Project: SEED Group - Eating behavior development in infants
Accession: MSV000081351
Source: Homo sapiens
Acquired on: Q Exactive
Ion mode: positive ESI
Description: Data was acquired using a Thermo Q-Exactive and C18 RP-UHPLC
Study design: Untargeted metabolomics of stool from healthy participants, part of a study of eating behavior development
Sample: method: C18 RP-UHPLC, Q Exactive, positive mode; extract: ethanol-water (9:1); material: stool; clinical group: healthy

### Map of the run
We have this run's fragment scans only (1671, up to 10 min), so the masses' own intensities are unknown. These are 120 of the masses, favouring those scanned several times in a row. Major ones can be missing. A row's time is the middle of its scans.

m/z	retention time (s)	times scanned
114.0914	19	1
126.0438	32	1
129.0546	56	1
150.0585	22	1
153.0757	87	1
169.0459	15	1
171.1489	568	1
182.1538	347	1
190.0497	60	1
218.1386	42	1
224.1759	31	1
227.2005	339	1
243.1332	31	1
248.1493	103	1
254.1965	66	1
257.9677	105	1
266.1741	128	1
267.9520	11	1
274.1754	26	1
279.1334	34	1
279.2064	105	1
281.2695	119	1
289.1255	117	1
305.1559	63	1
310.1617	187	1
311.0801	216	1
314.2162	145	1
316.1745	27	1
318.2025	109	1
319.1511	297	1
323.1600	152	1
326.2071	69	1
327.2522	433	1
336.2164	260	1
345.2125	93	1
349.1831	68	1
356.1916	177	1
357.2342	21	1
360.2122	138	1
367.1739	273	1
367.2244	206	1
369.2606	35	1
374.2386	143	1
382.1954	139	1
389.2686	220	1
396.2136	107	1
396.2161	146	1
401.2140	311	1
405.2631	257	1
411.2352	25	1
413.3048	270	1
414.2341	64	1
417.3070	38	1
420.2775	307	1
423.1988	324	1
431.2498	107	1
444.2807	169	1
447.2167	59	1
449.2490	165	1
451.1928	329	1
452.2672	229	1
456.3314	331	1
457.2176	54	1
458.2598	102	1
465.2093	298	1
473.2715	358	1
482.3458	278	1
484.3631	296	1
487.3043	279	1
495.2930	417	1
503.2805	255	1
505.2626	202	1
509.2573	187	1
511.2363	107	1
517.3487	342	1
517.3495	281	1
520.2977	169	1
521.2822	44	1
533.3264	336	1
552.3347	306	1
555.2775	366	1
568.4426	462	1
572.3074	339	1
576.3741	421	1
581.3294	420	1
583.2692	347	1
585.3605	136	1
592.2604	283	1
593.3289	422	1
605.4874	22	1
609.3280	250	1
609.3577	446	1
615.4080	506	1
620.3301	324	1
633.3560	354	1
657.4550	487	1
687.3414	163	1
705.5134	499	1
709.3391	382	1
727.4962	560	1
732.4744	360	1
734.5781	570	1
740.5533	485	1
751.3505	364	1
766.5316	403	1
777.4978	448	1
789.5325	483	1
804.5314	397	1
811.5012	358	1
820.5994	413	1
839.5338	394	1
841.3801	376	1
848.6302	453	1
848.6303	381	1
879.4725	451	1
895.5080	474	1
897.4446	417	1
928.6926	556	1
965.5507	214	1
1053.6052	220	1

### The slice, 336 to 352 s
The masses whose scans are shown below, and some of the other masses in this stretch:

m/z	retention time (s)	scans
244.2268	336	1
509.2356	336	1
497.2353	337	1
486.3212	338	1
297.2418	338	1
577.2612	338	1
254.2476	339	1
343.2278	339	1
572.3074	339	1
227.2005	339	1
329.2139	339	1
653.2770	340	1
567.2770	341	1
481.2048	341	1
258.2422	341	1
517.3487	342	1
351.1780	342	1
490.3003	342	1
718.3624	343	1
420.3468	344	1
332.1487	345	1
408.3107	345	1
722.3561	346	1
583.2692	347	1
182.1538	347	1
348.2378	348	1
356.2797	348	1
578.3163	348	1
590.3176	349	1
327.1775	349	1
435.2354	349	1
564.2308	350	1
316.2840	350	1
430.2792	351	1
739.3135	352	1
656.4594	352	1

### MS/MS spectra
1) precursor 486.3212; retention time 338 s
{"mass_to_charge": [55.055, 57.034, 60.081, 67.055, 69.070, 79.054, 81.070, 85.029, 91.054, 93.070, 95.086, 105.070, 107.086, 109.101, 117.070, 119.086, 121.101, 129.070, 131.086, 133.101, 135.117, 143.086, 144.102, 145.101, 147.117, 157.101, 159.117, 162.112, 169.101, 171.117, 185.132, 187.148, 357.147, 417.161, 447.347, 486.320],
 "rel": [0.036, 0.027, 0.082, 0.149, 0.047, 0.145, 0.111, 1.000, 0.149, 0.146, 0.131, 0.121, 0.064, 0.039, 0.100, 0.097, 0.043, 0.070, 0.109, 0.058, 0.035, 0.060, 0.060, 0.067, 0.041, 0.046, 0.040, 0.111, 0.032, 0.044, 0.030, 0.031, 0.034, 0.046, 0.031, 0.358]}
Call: Tentatively the lipid CAR 22:7;O (C29H43NO5, [M+H]+). Estimated probability 0.50.
Fragment ions: m/z 60.081 C3H10N+; m/z 67.055 C5H7+; m/z 69.070 C5H9+; m/z 79.054 C6H7+; m/z 81.070 C6H9+; m/z 85.029 C4H5O2+; m/z 91.054 C7H7+; m/z 93.070 C7H9+; m/z 95.086 C7H11+; m/z 105.070 C8H9+; m/z 107.086 C8H11+; m/z 117.070 C9H9+; m/z 119.086 C9H11+; m/z 121.101 C9H13+; m/z 129.070 C10H9+; m/z 131.086 C10H11+; m/z 143.086 C11H11+; m/z 144.102 C7H14NO2+; m/z 145.101 C11H13+; m/z 147.117 C11H15+; m/z 157.101 C12H13+; m/z 162.112 C7H16NO3+; m/z 171.117 C13H15+; m/z 486.320 C29H44NO5+ (precursor)

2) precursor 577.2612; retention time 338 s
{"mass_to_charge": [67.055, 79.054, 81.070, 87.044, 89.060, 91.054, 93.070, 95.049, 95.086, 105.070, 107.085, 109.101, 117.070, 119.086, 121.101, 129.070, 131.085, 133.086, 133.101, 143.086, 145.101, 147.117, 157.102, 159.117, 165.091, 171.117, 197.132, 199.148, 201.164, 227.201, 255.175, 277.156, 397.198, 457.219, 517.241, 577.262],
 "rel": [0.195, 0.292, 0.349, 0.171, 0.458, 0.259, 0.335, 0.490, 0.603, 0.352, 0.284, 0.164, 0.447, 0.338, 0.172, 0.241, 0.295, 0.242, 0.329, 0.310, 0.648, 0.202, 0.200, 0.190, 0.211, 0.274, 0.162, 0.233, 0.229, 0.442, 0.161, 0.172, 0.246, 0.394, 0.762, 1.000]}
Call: Ion C28H42NaO11+, likely [M+Na]+ of C28H42O11; structure open. Estimated probability 0.92.
Fragment ions: m/z 67.055 C5H7+; m/z 79.054 C6H7+; m/z 81.070 C6H9+; m/z 87.044 C4H7O2+; m/z 89.060 C4H9O2+; m/z 91.054 C7H7+; m/z 93.070 C7H9+; m/z 95.049 C6H7O+; m/z 95.086 C7H11+; m/z 105.070 C8H9+; m/z 107.085 C8H11+; m/z 109.101 C8H13+; m/z 117.070 C9H9+; m/z 119.086 C9H11+; m/z 121.101 C9H13+; m/z 129.070 C10H9+; m/z 131.085 C10H11+; m/z 143.086 C11H11+; m/z 145.101 C11H13+; m/z 147.117 C11H15+; m/z 157.102 C12H13+; m/z 159.117 C12H15+; m/z 165.091 C10H13O2+; m/z 171.117 C13H15+; m/z 197.132 C15H17+; m/z 199.148 C15H19+; m/z 201.164 C15H21+; m/z 227.201 C14H27O2+; m/z 255.175 C18H23O+; m/z 277.156 C18H22NaO+; m/z 397.198 C22H30NaO5+; m/z 517.241 C26H38NaO9+ loss of C2H4O2; m/z 577.262 C28H42NaO11+ (precursor)

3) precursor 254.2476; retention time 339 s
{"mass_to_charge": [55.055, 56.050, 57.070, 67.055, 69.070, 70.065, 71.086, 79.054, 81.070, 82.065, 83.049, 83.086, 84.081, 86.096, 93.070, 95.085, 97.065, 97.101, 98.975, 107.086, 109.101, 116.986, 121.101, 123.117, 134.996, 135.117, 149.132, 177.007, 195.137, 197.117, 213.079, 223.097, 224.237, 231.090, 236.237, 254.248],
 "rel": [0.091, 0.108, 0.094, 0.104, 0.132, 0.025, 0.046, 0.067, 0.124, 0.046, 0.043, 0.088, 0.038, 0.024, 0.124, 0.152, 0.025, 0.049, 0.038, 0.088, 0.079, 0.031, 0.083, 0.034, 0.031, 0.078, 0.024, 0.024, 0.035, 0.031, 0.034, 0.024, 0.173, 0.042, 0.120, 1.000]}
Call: Composition C16H32NO+; not identified further. Estimated probability 1.00.
Fragment ions: m/z 55.055 C4H7+; m/z 56.050 C3H6N+; m/z 57.070 C4H9+; m/z 67.055 C5H7+; m/z 69.070 C5H9+; m/z 70.065 C4H8N+; m/z 71.086 C5H11+; m/z 79.054 C6H7+; m/z 81.070 C6H9+; m/z 82.065 C5H8N+; m/z 83.049 C5H7O+; m/z 83.086 C6H11+; m/z 84.081 C5H10N+; m/z 86.096 C5H12N+; m/z 93.070 C7H9+; m/z 95.085 C7H11+; m/z 97.065 C6H9O+; m/z 97.101 C7H13+; m/z 107.086 C8H11+; m/z 109.101 C8H13+; m/z 121.101 C9H13+; m/z 123.117 C9H15+; m/z 135.117 C10H15+; m/z 224.237 C15H30N+ loss of CH2O; m/z 236.237 C16H30N+ loss of H2O; m/z 254.248 C16H32NO+ (precursor)

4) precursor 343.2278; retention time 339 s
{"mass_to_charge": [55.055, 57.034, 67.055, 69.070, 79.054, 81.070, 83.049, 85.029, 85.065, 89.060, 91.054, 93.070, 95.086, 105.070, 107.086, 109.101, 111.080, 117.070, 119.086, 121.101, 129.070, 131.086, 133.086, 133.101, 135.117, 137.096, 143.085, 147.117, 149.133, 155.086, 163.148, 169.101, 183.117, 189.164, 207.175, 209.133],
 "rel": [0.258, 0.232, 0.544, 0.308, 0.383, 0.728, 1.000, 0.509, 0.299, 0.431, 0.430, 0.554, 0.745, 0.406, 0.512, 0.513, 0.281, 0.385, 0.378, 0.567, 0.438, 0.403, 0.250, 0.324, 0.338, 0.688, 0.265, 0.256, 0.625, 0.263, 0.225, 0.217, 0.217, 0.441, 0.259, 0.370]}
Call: Tentative composition C22H31O3+. Estimated probability 0.84.
Fragment ions: m/z 55.055 C4H7+; m/z 57.034 C3H5O+; m/z 67.055 C5H7+; m/z 69.070 C5H9+; m/z 79.054 C6H7+; m/z 81.070 C6H9+; m/z 83.049 C5H7O+; m/z 85.029 C4H5O2+; m/z 85.065 C5H9O+; m/z 91.054 C7H7+; m/z 93.070 C7H9+; m/z 95.086 C7H11+; m/z 105.070 C8H9+; m/z 107.086 C8H11+; m/z 109.101 C8H13+; m/z 111.080 C7H11O+; m/z 117.070 C9H9+; m/z 119.086 C9H11+; m/z 121.101 C9H13+; m/z 129.070 C10H9+; m/z 131.086 C10H11+; m/z 135.117 C10H15+; m/z 137.096 C9H13O+; m/z 143.085 C11H11+; m/z 147.117 C11H15+; m/z 149.133 C11H17+; m/z 155.086 C12H11+; m/z 163.148 C12H19+; m/z 169.101 C13H13+; m/z 183.117 C14H15+; m/z 189.164 C14H21+; m/z 207.175 C14H23O+; m/z 209.133 C16H17+

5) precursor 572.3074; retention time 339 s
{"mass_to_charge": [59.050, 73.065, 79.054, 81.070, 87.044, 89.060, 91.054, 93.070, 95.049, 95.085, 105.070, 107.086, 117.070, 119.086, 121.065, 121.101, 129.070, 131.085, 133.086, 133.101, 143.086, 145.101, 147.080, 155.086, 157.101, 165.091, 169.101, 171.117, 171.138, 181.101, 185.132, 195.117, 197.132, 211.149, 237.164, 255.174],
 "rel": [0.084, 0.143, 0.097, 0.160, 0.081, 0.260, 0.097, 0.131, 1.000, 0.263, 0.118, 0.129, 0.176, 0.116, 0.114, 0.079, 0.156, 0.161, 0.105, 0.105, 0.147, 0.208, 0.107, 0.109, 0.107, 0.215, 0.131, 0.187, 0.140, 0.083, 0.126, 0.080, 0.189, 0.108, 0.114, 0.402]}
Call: Appears at about the same time as scan 2, and the two masses fit one molecule, C28H42O11, as [M+Na]+ there and [M+NH4]+ here. That would make the ion C28H46NO11+.
Fragment ions: m/z 59.050 C3H7O+; m/z 73.065 C4H9O+; m/z 79.054 C6H7+; m/z 81.070 C6H9+; m/z 87.044 C4H7O2+; m/z 89.060 C4H9O2+; m/z 91.054 C7H7+; m/z 93.070 C7H9+; m/z 95.049 C6H7O+; m/z 95.085 C7H11+; m/z 105.070 C8H9+; m/z 107.086 C8H11+; m/z 117.070 C9H9+; m/z 119.086 C9H11+; m/z 121.065 C8H9O+; m/z 121.101 C9H13+; m/z 129.070 C10H9+; m/z 131.085 C10H11+; m/z 143.086 C11H11+; m/z 145.101 C11H13+; m/z 147.080 C10H11O+; m/z 155.086 C12H11+; m/z 157.101 C12H13+; m/z 165.091 C10H13O2+; m/z 169.101 C13H13+; m/z 171.117 C13H15+; m/z 171.138 C10H19O2+; m/z 181.101 C14H13+; m/z 185.132 C14H17+; m/z 195.117 C15H15+; m/z 197.132 C15H17+; m/z 211.149 C16H19+; m/z 237.164 C18H21+; m/z 255.174 C18H23O+

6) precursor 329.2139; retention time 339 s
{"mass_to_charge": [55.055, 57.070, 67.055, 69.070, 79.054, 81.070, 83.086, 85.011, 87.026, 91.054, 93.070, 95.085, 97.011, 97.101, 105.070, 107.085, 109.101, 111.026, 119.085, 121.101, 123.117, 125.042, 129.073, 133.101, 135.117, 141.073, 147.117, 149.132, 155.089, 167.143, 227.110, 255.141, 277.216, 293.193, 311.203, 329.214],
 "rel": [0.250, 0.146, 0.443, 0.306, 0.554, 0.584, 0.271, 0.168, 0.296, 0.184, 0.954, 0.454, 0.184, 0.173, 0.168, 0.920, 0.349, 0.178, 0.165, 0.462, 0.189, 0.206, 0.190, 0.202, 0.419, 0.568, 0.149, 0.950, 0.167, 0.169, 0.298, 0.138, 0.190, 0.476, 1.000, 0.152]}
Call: The ion is best explained as C18H30FO4+.
Fragment ions: m/z 55.055 C4H7+; m/z 57.070 C4H9+; m/z 67.055 C5H7+; m/z 69.070 C5H9+; m/z 79.054 C6H7+; m/z 81.070 C6H9+; m/z 83.086 C6H11+; m/z 91.054 C7H7+; m/z 93.070 C7H9+; m/z 95.085 C7H11+; m/z 97.101 C7H13+; m/z 105.070 C8H9+; m/z 107.085 C8H11+; m/z 109.101 C8H13+; m/z 119.085 C9H11+; m/z 121.101 C9H13+; m/z 123.117 C9H15+; m/z 135.117 C10H15+; m/z 147.117 C11H15+; m/z 149.132 C11H17+; m/z 167.143 C11H19O+; m/z 293.193 C18H26FO2+ loss of 2 H2O; m/z 311.203 C18H28FO3+ loss of H2O; m/z 329.214 C18H30FO4+ (precursor)

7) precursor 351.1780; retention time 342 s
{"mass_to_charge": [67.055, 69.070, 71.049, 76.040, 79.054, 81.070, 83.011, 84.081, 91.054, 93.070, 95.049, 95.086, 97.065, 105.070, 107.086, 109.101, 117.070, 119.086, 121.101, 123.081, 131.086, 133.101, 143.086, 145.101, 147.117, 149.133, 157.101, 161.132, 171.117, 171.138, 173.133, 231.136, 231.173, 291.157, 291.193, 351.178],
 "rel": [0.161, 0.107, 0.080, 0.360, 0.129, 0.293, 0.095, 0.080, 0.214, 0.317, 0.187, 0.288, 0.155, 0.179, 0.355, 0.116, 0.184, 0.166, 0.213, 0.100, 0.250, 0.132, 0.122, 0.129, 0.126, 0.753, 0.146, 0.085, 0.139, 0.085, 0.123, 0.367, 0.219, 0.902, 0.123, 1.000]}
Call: Ion C17H28NaO6+, likely [M+Na]+ of C17H28O6; structure open. Estimated probability 0.94.
Fragment ions: m/z 67.055 C5H7+; m/z 69.070 C5H9+; m/z 71.049 C4H7O+; m/z 79.054 C6H7+; m/z 81.070 C6H9+; m/z 83.011 C2H4NaO2+; m/z 91.054 C7H7+; m/z 93.070 C7H9+; m/z 95.049 C6H7O+; m/z 95.086 C7H11+; m/z 97.065 C6H9O+; m/z 105.070 C8H9+; m/z 107.086 C8H11+; m/z 109.101 C8H13+; m/z 117.070 C9H9+; m/z 119.086 C9H11+; m/z 121.101 C9H13+; m/z 123.081 C8H11O+; m/z 131.086 C10H11+; m/z 143.086 C11H11+; m/z 145.101 C11H13+; m/z 147.117 C11H15+; m/z 149.133 C11H17+; m/z 157.101 C12H13+; m/z 161.132 C12H17+; m/z 171.117 C13H15+; m/z 171.138 C10H19O2+; m/z 173.133 C13H17+; m/z 231.136 C13H20NaO2+; m/z 291.157 C15H24NaO4+ loss of C2H4O2; m/z 351.178 C17H28NaO6+ (precursor)

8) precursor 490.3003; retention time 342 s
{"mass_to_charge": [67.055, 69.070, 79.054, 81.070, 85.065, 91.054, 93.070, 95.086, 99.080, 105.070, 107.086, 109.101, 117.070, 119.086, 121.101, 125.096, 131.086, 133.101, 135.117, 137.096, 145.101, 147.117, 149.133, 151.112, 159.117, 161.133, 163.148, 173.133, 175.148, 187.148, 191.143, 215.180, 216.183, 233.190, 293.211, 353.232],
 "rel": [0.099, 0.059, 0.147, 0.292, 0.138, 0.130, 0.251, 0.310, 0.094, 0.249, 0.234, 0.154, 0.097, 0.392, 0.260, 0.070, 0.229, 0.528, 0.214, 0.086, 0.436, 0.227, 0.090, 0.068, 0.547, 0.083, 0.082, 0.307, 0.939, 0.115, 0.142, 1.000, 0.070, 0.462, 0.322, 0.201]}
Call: Ion C24H44NO9+, likely [M+NH4]+ of C24H40O9; structure open. Estimated probability 0.97.
Fragment ions: m/z 67.055 C5H7+; m/z 69.070 C5H9+; m/z 79.054 C6H7+; m/z 81.070 C6H9+; m/z 85.065 C5H9O+; m/z 91.054 C7H7+; m/z 93.070 C7H9+; m/z 95.086 C7H11+; m/z 99.080 C6H11O+; m/z 105.070 C8H9+; m/z 107.086 C8H11+; m/z 109.101 C8H13+; m/z 117.070 C9H9+; m/z 119.086 C9H11+; m/z 121.101 C9H13+; m/z 125.096 C8H13O+; m/z 131.086 C10H11+; m/z 135.117 C10H15+; m/z 137.096 C9H13O+; m/z 145.101 C11H13+; m/z 147.117 C11H15+; m/z 149.133 C11H17+; m/z 151.112 C10H15O+; m/z 159.117 C12H15+; m/z 161.133 C12H17+; m/z 163.148 C12H19+; m/z 173.133 C13H17+; m/z 175.148 C13H19+; m/z 187.148 C14H19+; m/z 191.143 C13H19O+; m/z 215.180 C16H23+; m/z 233.190 C16H25O+; m/z 293.211 C18H29O3+; m/z 353.232 C20H33O5+

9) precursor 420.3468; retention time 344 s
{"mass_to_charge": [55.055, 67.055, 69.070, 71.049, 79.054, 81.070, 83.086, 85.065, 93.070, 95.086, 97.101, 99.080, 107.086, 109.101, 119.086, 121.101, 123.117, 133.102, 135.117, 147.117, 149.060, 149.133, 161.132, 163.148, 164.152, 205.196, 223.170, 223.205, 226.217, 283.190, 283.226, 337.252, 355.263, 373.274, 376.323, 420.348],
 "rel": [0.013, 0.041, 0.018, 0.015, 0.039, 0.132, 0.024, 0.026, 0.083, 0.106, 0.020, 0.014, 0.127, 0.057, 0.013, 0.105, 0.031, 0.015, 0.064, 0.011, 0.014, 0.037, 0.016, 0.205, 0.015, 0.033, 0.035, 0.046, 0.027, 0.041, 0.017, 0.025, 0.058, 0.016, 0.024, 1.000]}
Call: Composition C26H46NO3+; not identified further. Estimated probability 0.91.
Fragment ions: m/z 55.055 C4H7+; m/z 67.055 C5H7+; m/z 69.070 C5H9+; m/z 71.049 C4H7O+; m/z 79.054 C6H7+; m/z 81.070 C6H9+; m/z 83.086 C6H11+; m/z 85.065 C5H9O+; m/z 93.070 C7H9+; m/z 95.086 C7H11+; m/z 97.101 C7H13+; m/z 99.080 C6H11O+; m/z 107.086 C8H11+; m/z 109.101 C8H13+; m/z 119.086 C9H11+; m/z 121.101 C9H13+; m/z 123.117 C9H15+; m/z 135.117 C10H15+; m/z 147.117 C11H15+; m/z 149.060 C9H9O2+; m/z 149.133 C11H17+; m/z 161.132 C12H17+; m/z 163.148 C12H19+; m/z 205.196 C15H25+; m/z 223.170 C14H23O2+; m/z 223.205 C15H27O+; m/z 226.217 C14H28NO+; m/z 283.226 C17H31O3+; m/z 376.323 C24H42NO2+ loss of C2H4O; m/z 420.348 C26H46NO3+ (precursor)

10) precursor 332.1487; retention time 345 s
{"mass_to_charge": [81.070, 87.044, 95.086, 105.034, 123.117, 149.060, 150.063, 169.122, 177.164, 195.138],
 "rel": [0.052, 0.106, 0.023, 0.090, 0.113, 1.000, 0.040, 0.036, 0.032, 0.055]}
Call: Composition C18H22NO5+; not identified further. Estimated probability 0.95.
Fragment ions: m/z 81.070 C6H9+; m/z 87.044 C4H7O2+; m/z 105.034 C7H5O+; m/z 123.117 C9H15+; m/z 149.060 C9H9O2+; m/z 195.138 C12H19O2+

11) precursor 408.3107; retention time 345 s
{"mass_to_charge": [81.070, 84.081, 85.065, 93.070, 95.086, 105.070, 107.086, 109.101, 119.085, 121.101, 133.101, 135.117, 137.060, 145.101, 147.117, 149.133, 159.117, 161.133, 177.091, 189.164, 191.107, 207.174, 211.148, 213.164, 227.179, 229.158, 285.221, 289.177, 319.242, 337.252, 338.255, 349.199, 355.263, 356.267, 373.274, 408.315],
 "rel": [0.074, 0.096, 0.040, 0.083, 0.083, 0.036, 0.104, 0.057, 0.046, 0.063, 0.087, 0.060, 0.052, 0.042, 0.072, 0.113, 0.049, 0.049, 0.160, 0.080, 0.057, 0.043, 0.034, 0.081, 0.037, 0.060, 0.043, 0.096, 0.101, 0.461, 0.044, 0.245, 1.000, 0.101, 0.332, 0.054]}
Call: Composition C24H42NO4+; not identified further. Estimated probability 1.00. Class: Steroids and steroid derivatives.
Fragment ions: m/z 81.070 C6H9+; m/z 93.070 C7H9+; m/z 95.086 C7H11+; m/z 107.086 C8H11+; m/z 109.101 C8H13+; m/z 119.085 C9H11+; m/z 121.101 C9H13+; m/z 135.117 C10H15+; m/z 137.060 C8H9O2+; m/z 145.101 C11H13+; m/z 147.117 C11H15+; m/z 149.133 C11H17+; m/z 159.117 C12H15+; m/z 161.133 C12H17+; m/z 177.091 C11H13O2+; m/z 189.164 C14H21+; m/z 191.107 C12H15O2+; m/z 207.174 C14H23O+; m/z 213.164 C16H21+; m/z 319.242 C24H31+; m/z 337.252 C24H33O+; m/z 355.263 C24H35O2+ loss of 2 H2O + NH3; m/z 373.274 C24H37O3+ loss of H2O + NH3; m/z 408.315 C24H42NO4+ (precursor)

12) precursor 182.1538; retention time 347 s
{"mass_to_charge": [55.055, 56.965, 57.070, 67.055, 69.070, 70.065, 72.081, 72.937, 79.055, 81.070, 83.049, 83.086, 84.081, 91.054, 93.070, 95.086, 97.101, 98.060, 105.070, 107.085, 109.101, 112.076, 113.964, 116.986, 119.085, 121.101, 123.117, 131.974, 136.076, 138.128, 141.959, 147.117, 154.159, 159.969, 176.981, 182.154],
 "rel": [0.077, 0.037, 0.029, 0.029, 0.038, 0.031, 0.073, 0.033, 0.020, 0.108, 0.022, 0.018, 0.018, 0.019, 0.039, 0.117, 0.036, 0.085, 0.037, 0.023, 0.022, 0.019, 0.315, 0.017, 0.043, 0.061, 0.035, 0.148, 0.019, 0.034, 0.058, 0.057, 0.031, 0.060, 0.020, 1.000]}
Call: Tentative composition C11H20NO+. Estimated probability 0.78.
Fragment ions: m/z 55.055 C4H7+; m/z 57.070 C4H9+; m/z 67.055 C5H7+; m/z 69.070 C5H9+; m/z 70.065 C4H8N+; m/z 72.081 C4H10N+; m/z 79.055 C6H7+; m/z 81.070 C6H9+; m/z 83.049 C5H7O+ loss of C6H13N; m/z 83.086 C6H11+ loss of C5H9NO; m/z 84.081 C5H10N+ loss of C6H10O; m/z 91.054 C7H7+; m/z 93.070 C7H9+ loss of C4H11NO; m/z 95.086 C7H11+ loss of C4H9NO; m/z 97.101 C7H13+ loss of C4H7NO; m/z 98.060 C5H8NO+ loss of C6H12; m/z 105.070 C8H9+; m/z 107.085 C8H11+ loss of C3H9NO; m/z 109.101 C8H13+ loss of C3H7NO; m/z 112.076 C6H10NO+ loss of C5H10; m/z 119.085 C9H11+; m/z 121.101 C9H13+ loss of C2H7NO; m/z 123.117 C9H15+ loss of C2H5NO; m/z 138.128 C9H16N+ loss of C2H4O; m/z 147.117 C11H15+ loss of H2O + NH3; m/z 154.159 C10H20N+ loss of CO; m/z 182.154 C11H20NO+ (precursor)

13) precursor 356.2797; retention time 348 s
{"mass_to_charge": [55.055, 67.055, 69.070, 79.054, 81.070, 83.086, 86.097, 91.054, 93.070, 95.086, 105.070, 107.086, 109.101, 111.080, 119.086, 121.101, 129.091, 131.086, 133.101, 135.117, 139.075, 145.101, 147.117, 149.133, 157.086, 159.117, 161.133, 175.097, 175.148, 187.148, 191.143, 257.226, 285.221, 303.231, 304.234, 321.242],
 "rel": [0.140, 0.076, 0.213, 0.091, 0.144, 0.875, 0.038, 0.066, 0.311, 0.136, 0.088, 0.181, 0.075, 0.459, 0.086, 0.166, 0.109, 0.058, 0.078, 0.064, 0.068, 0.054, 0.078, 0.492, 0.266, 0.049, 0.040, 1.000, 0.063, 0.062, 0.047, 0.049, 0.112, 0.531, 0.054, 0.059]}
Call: Ion C20H38NO4+, likely [M+NH4]+ of C20H34O4; structure open. Estimated probability 0.93.
Fragment ions: m/z 55.055 C4H7+; m/z 67.055 C5H7+; m/z 69.070 C5H9+; m/z 79.054 C6H7+; m/z 81.070 C6H9+; m/z 83.086 C6H11+; m/z 91.054 C7H7+; m/z 93.070 C7H9+; m/z 95.086 C7H11+; m/z 105.070 C8H9+; m/z 107.086 C8H11+; m/z 109.101 C8H13+; m/z 111.080 C7H11O+; m/z 119.086 C9H11+; m/z 121.101 C9H13+; m/z 129.091 C7H13O2+; m/z 131.086 C10H11+; m/z 135.117 C10H15+; m/z 139.075 C8H11O2+; m/z 145.101 C11H13+; m/z 147.117 C11H15+; m/z 149.133 C11H17+; m/z 157.086 C8H13O3+; m/z 159.117 C12H15+; m/z 175.097 C8H15O4+; m/z 175.148 C13H19+; m/z 187.148 C14H19+; m/z 191.143 C13H19O+; m/z 257.226 C19H29+; m/z 285.221 C20H29O+; m/z 303.231 C20H31O2+ loss of 2 H2O + NH3; m/z 321.242 C20H33O3+ loss of H2O + NH3

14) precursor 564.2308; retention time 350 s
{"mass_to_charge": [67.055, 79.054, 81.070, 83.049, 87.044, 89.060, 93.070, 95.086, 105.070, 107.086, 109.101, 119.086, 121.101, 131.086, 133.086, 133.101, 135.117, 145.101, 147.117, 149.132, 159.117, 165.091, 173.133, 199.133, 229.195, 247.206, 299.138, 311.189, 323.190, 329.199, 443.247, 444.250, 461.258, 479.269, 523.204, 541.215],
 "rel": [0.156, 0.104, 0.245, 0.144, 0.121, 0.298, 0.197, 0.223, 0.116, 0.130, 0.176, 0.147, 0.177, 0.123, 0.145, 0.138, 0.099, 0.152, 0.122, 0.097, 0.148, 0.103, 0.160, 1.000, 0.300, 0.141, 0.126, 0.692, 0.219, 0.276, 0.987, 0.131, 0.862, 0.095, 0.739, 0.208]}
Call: By mass alone: 173.133 C13H17+, 159.117 C12H15+, 149.132 C11H17+, 147.117 C11H15+, 145.101 C11H13+, 135.117 C10H15+, 131.086 C10H11+, 121.101 C9H13+, 119.086 C9H11+, 109.101 C8H13+, 107.086 C8H11+, 105.070 C8H9+, 95.086 C7H11+, 93.070 C7H9+, 89.060 C4H9O2+, 87.044 C4H7O2+, 83.049 C5H7O+, 81.070 C6H9+, 79.054 C6H7+, 67.055 C5H7+. Often a marker: 89.060 (polyethylene glycol unit); isomers are possible. Formula: undetermined. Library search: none.

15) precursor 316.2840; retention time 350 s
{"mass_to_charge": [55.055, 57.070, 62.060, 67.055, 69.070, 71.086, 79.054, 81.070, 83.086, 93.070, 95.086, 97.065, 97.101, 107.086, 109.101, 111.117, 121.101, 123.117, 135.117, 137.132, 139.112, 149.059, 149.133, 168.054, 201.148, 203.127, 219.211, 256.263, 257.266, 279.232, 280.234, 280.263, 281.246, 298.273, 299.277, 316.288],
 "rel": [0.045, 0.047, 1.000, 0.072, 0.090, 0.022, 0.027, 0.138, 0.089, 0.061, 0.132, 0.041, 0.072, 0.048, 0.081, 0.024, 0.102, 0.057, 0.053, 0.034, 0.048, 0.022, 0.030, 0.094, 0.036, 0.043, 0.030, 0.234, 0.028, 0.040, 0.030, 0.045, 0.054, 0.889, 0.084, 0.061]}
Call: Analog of 3-hydroxyhexadecanoyl glycine (CCCCCCCCCCCCCC(O)CC(=O)NCC(=O)O); mass difference -13.9793, +H2 -O. That gives C18H37NO3 ([M+H]+). Suggests a carbonyl reduced to CH2. The formula is firmer than the structure.
Fragment ions: m/z 55.055 C4H7+; m/z 57.070 C4H9+; m/z 62.060 C2H8NO+; m/z 67.055 C5H7+; m/z 69.070 C5H9+; m/z 71.086 C5H11+; m/z 79.054 C6H7+; m/z 81.070 C6H9+; m/z 83.086 C6H11+; m/z 93.070 C7H9+; m/z 95.086 C7H11+; m/z 97.065 C6H9O+; m/z 97.101 C7H13+; m/z 107.086 C8H11+; m/z 109.101 C8H13+; m/z 111.117 C8H15+; m/z 121.101 C9H13+; m/z 123.117 C9H15+; m/z 135.117 C10H15+; m/z 137.132 C10H17+; m/z 149.133 C11H17+; m/z 219.211 C16H27+; m/z 298.273 C18H36NO2+ loss of H2O; m/z 316.288 C18H38NO3+ (precursor)

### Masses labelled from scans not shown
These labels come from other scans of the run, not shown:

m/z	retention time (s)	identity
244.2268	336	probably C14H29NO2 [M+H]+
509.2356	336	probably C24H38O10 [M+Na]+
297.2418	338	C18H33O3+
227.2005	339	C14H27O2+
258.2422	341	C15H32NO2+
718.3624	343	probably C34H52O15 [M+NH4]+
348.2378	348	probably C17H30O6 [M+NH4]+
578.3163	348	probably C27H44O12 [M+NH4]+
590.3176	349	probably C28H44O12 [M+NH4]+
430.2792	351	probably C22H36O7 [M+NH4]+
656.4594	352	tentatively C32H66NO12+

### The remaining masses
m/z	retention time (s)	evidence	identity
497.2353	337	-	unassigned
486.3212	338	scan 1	tentatively CAR 22:7;O, C29H43NO5 [M+H]+
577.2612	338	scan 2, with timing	probably [M+Na]+ of the molecule that gives 572.3074 (C28H42O11)
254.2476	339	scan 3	C16H32NO+
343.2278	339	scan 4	tentatively C22H31O3+
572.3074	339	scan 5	probably C28H42O11 [M+NH4]+
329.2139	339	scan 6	C18H30FO4+
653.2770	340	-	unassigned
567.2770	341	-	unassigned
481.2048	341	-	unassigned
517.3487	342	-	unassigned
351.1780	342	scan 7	probably C17H28O6 [M+Na]+
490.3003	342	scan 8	probably C24H40O9 [M+NH4]+
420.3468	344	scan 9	C26H46NO3+
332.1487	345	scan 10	C18H22NO5+
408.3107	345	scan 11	C24H42NO4+
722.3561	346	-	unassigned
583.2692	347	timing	probably [M+Na]+ of the molecule that gives 578.3163 (C27H44O12)
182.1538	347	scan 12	tentatively C11H20NO+
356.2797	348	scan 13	probably C20H34O4 [M+NH4]+
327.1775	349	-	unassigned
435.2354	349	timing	probably [M+Na]+ of the molecule that gives 430.2792 (C22H36O7)
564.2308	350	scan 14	unassigned
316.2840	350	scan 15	probably C18H37NO3 [M+H]+
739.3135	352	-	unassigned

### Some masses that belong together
- At 339 s, 2 masses probably come from one molecule, C28H42O11: 572.3074 [M+NH4]+ and 577.2612 [M+Na]+.
- At 348 s, 2 masses probably come from one molecule, C27H44O12: 578.3163 [M+NH4]+ and 583.2692 [M+Na]+.
- At 351 s, 2 masses probably come from one molecule, C22H36O7: 430.2792 [M+NH4]+ and 435.2354 [M+Na]+.